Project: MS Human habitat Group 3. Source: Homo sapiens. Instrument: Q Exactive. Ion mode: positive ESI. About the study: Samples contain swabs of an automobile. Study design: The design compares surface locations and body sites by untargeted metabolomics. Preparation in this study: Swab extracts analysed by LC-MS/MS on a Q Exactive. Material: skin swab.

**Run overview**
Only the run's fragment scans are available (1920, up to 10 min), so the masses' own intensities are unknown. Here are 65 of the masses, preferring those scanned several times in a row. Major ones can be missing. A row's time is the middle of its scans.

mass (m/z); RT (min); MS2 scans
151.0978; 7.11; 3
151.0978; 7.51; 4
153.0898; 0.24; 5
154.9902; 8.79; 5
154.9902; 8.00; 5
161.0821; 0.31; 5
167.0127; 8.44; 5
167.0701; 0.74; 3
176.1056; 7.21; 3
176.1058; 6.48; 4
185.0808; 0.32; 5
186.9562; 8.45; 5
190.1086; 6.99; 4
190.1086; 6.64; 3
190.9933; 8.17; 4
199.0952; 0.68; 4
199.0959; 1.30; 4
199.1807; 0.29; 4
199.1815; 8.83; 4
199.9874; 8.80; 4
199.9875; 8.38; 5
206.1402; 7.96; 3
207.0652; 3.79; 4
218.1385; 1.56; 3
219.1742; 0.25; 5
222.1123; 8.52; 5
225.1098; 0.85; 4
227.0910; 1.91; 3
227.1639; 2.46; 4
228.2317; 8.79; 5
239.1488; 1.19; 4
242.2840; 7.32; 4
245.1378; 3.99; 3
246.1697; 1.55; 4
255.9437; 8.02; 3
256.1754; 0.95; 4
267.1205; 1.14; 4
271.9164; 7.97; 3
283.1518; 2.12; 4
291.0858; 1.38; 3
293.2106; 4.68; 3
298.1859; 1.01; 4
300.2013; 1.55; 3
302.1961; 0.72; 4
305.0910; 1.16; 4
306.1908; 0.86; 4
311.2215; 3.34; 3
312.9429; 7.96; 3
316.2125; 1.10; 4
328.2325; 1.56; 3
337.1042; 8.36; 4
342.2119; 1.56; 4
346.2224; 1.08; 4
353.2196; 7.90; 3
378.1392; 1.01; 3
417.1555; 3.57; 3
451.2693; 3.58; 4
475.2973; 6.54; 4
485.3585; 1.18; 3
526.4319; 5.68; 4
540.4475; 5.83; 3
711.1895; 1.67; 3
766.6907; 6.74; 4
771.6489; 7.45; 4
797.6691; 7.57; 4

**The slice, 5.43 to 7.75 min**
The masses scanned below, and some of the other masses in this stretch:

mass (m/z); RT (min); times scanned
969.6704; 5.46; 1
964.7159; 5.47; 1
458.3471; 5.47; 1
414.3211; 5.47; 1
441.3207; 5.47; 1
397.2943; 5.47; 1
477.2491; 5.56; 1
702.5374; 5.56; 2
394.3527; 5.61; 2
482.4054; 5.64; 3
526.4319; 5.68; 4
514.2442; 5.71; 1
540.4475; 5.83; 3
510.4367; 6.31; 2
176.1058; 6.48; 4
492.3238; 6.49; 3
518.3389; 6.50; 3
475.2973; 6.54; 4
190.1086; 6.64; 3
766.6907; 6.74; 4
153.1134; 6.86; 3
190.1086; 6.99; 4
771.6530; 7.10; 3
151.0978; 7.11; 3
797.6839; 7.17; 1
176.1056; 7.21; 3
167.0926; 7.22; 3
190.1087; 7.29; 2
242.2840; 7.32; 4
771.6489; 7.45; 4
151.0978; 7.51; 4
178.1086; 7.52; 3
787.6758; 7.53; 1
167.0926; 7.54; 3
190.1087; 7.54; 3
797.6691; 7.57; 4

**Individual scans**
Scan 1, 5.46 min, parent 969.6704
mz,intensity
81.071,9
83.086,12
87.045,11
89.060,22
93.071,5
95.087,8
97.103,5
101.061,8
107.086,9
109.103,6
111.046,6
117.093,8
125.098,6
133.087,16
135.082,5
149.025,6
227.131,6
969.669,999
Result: Best ion formula, uncertain: C48H98NaO17+. This scan alone may not settle the call.

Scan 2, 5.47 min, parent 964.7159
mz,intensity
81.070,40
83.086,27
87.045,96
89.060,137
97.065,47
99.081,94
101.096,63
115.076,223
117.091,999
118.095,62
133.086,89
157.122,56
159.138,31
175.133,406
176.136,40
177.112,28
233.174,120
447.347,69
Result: [M+NH4]+ of C48H98O17, probably CC(O)COC(C)COC(C)COC(C)COC(C)COC(C)COC(C)COC(C)COC(C)COC(C)COC(C)COC(C)COC(C)COC(C)COC(C)COC(C)CO.
Assigned peaks: m/z 81.070 C6H9+; m/z 87.045 C4H7O2+; m/z 89.060 C4H9O2+ (*COC(C)CO); m/z 97.065 C6H9O+; m/z 99.081 C6H11O+; m/z 101.096 C6H13O+; m/z 115.076 C6H11O2+; m/z 117.091 C6H13O2+; m/z 157.122 C9H17O2+; m/z 175.133 C9H19O3+; m/z 233.174 C12H25O4+; m/z 447.347 C28H47O4+
Ranked candidates for C48H98O17 [M+NH4]+: CC(O)COC(C)COC(C)COC(C)COC(C)COC(C)COC(C)COC(C)COC(C)COC(C)COC(C)COC(C)COC(C)COC(C)COC(C)COC(C)CO (74%); something else (26%)

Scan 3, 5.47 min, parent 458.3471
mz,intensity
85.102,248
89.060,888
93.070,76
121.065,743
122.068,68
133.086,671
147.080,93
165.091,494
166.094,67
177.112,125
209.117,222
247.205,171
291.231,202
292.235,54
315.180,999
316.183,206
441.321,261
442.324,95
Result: C25H48NO6+; most likely C25H44O6 as [M+NH4]+. No structure assigned. Class: Benzene and substituted derivatives.
Assigned peaks: m/z 85.102 C6H13+; m/z 93.070 C7H9+; m/z 121.065 C8H9O+; m/z 147.080 C10H11O+; m/z 165.091 C10H13O2+; m/z 209.117 C12H17O3+; m/z 247.205 C17H27O+; m/z 315.180 C16H27O6+; m/z 441.321 C25H45O6+ (NH3 lost)
Ranked candidates for C25H44O6 [M+NH4]+: CCCCCCC(C)(C)c1ccc(OCCOCCOCCOCCOCCO)cc1 (28%); CCCCCCCCCc1ccc(OCCOCCOCCOCCOCCO)cc1 (14%); something else (58%)

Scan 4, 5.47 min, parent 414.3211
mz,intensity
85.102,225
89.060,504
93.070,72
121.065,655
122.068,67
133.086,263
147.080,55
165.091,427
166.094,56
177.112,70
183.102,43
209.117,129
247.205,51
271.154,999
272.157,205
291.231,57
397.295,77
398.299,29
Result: C23H44NO5+; most likely C23H40O5 as [M+NH4]+. No structure assigned.
Assigned peaks: m/z 85.102 C6H13+; m/z 93.070 C7H9+; m/z 121.065 C8H9O+; m/z 147.080 C10H11O+; m/z 165.091 C10H13O2+; m/z 183.102 C10H15O3+; m/z 209.117 C12H17O3+; m/z 271.154 C14H23O5+; m/z 397.295 C23H41O5+ (NH3 lost)

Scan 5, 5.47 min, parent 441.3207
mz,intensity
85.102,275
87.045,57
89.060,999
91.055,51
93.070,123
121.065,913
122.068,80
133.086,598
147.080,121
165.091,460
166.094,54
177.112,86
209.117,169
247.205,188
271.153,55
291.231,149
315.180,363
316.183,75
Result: Appears at about the same time as scan 3, and the two masses fit one molecule, C25H44O6, as [M+NH4]+ there and [M+H]+ here. That would make the ion C25H45O6+.
Assigned peaks: m/z 85.102 C6H13+; m/z 87.045 C4H7O2+; m/z 91.055 C7H7+; m/z 93.070 C7H9+; m/z 121.065 C8H9O+; m/z 147.080 C10H11O+; m/z 165.091 C10H13O2+; m/z 209.117 C12H17O3+; m/z 247.205 C17H27O+; m/z 291.231 C19H31O2+; m/z 315.180 C16H27O6+
Ranked candidates for C25H44O6 [M+H]+: CCCCCCC(C)(C)c1ccc(OCCOCCOCCOCCOCCO)cc1 (23%); CCCCCCCCCc1ccc(OCCOCCOCCOCCOCCO)cc1 (22%); something else (55%)

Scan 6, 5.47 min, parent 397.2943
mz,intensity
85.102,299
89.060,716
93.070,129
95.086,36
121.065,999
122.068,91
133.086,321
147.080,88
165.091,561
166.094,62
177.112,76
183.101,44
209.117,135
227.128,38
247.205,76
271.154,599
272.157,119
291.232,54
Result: Appears at about the same time as scan 4, and together they fit one molecule, C23H40O5, as [M+NH4]+ there and [M+H]+ here. So this ion is probably C23H41O5+.
Assigned peaks: m/z 85.102 C6H13+; m/z 93.070 C7H9+; m/z 121.065 C8H9O+; m/z 147.080 C10H11O+; m/z 165.091 C10H13O2+; m/z 183.101 C10H15O3+; m/z 209.117 C12H17O3+; m/z 247.205 C17H27O+; m/z 271.154 C14H23O5+; m/z 291.232 C19H31O2+
Ranked candidates for C23H40O5 [M+H]+: CCCCCCC(C)(C)c1ccc(OCCOCCOCCOCCO)cc1 (25%); nonoxynol 4, CCCCCCCCCc1ccc(OCCOCCOCCOCCO)cc1 (19%); something else (56%)

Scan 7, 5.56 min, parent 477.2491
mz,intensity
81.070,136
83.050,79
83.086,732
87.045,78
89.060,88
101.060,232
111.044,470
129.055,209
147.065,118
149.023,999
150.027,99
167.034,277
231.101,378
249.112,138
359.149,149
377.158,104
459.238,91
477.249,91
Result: Tentative formulas, best first: C26H37O8+ 0.73; C27H33N4O4+ 0.25. If right, neutral C26H36O8, [M+H]+. If C26H37O8+: peaks explained: 459.238 C26H35O7+, 359.149 C20H23O6+, 249.112 C14H17O4+, 231.101 C14H15O3+, 167.034 C8H7O4+, 149.023 C8H5O3+, 147.065 C6H11O4+, 129.055 C6H9O3+, 111.044 C6H7O2+, 101.060 C5H9O2+, 89.060 C4H9O2+, 87.045 C4H7O2+, 83.086 C6H11+, 83.050 C5H7O+, 81.070 C6H9+. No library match.

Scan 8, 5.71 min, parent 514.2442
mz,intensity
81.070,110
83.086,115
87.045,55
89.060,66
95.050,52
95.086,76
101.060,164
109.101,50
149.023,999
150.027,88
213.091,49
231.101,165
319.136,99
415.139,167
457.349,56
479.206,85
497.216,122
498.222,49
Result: Tentative formulas, best first: C28H36NO8+ 0.65. If C28H36NO8+: fragment formulas: 497.216 C28H33O8+, 479.206 C28H31O7+, 415.139 C22H23O8+, 231.101 C14H15O3+, 213.091 C14H13O2+, 149.023 C8H5O3+, 109.101 C8H13+, 101.060 C5H9O2+, 95.086 C7H11+, 95.050 C6H7O+, 87.045 C4H7O2+, 83.086 C6H11+, 81.070 C6H9+. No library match.

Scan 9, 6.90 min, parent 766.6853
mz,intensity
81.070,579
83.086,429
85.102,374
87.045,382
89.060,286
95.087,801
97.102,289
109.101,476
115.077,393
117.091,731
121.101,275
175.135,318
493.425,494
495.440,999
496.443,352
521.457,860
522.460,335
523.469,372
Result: Fragments with one fitting formula: 121.101 C9H13+, 117.091 C6H13O2+, 109.101 C8H13+, 97.102 C7H13+, 89.060 C4H9O2+, 85.102 C6H13+, 83.086 C6H11+, 81.070 C6H9+. Formula: undetermined. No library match.

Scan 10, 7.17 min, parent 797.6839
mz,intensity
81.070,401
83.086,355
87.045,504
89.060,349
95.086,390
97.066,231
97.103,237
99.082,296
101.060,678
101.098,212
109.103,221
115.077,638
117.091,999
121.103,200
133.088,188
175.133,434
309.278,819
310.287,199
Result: Best ion formula, uncertain: C48H93O8+.
Assigned peaks: m/z 81.070 C6H9+; m/z 83.086 C6H11+; m/z 87.045 C4H7O2+; m/z 95.086 C7H11+; m/z 101.060 C5H9O2+; m/z 117.091 C6H13O2+; m/z 175.133 C9H19O3+; m/z 309.278 C20H37O2+

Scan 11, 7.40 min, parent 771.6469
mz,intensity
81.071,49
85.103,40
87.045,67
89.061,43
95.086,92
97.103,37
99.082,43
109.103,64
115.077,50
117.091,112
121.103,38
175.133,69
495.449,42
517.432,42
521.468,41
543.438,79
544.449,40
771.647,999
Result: C47H88NaO6+; most likely C47H88O6 as [M+Na]+. No structure assigned.

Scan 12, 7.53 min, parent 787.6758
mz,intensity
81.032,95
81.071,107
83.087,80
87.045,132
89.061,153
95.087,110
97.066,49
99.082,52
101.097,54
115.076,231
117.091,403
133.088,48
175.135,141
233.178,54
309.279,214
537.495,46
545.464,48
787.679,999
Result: Fragments with one fitting formula: 117.091 C6H13O2+, 115.076 C6H11O2+. Formula: undetermined. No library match.

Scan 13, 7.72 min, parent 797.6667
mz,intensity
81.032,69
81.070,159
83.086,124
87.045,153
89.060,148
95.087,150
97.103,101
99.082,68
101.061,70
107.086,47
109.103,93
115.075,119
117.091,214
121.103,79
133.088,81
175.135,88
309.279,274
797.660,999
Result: Fragments with one fitting formula: 117.091 C6H13O2+, 115.075 C6H11O2+, 89.060 C4H9O2+, 87.045 C4H7O2+, 83.086 C6H11+, 81.070 C6H9+. Formula: undetermined. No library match.

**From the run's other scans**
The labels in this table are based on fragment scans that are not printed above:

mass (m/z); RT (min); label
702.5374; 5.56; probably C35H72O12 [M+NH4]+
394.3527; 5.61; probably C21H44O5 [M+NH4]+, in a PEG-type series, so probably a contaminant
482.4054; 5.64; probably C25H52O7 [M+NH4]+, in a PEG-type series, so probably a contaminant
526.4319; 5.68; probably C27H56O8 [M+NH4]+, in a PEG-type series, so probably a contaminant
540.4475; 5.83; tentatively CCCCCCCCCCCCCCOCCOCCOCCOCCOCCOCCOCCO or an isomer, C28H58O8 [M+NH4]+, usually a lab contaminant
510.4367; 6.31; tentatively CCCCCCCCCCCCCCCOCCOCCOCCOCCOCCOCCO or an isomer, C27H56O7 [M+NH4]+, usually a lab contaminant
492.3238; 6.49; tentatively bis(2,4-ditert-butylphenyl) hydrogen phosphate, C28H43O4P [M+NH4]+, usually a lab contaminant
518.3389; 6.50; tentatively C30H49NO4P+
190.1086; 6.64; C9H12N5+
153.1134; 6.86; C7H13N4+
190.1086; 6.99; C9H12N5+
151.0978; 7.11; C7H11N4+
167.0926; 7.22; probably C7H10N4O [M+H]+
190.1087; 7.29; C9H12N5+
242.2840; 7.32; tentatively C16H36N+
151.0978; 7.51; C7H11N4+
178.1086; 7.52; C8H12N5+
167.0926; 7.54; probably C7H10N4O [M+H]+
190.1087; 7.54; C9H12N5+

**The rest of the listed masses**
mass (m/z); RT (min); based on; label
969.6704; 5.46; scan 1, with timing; probably [M+Na]+ of the molecule that gives 964.7159 (C48H98O17), usually a lab contaminant
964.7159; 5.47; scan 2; likely CC(O)COC(C)COC(C)COC(C)COC(C)COC(C)COC(C)COC(C)COC(C)COC(C)COC(C)COC(C)COC(C)COC(C)COC(C)COC(C)CO, C48H98O17 [M+NH4]+, usually a lab contaminant
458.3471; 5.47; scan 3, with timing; probably [M+NH4]+ of the molecule that gives 441.3207 (C25H44O6), in a PEG-type series, so probably a contaminant
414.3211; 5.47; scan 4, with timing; probably [M+NH4]+ of the molecule that gives 397.2943 (C23H40O5), in a PEG-type series, so probably a contaminant
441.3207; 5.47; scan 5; probably C25H44O6 [M+H]+, in a PEG-type series, so probably a contaminant
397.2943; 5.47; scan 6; probably C23H40O5 [M+H]+, in a PEG-type series, so probably a contaminant
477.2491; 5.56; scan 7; no label
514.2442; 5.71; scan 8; no label
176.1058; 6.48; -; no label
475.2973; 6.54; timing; probably [M+H]+ of the molecule that gives 492.3238 (C28H43O4P), usually a lab contaminant
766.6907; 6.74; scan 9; no label
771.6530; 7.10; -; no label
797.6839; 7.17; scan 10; tentatively C48H93O8+
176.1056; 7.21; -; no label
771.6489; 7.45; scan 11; probably C47H88O6 [M+Na]+
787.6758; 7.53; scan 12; no label
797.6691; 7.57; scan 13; no label

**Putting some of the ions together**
- At 5.47 min, 2 masses probably come from one molecule, likely CC(O)COC(C)COC(C)COC(C)COC(C)COC(C)COC(C)COC(C)COC(C)COC(C)COC(C)COC(C)COC(C)COC(C)COC(C)COC(C)CO (C48H98O17), usually a lab contaminant: 964.7159 [M+NH4]+ and 969.6704 [M+Na]+.
- At 5.47 min, 2 masses probably come from one molecule, C25H44O6, in a PEG-type series, so probably a contaminant: 441.3207 [M+H]+ and 458.3471 [M+NH4]+.
- At 5.47 min, 2 masses probably come from one molecule, C23H40O5, in a PEG-type series, so probably a contaminant: 397.2943 [M+H]+ and 414.3211 [M+NH4]+.
- At 6.49 min, 2 masses probably come from one molecule, tentatively bis(2,4-ditert-butylphenyl) hydrogen phosphate (C28H43O4P), usually a lab contaminant: 492.3238 [M+NH4]+ and 475.2973 [M+H]+.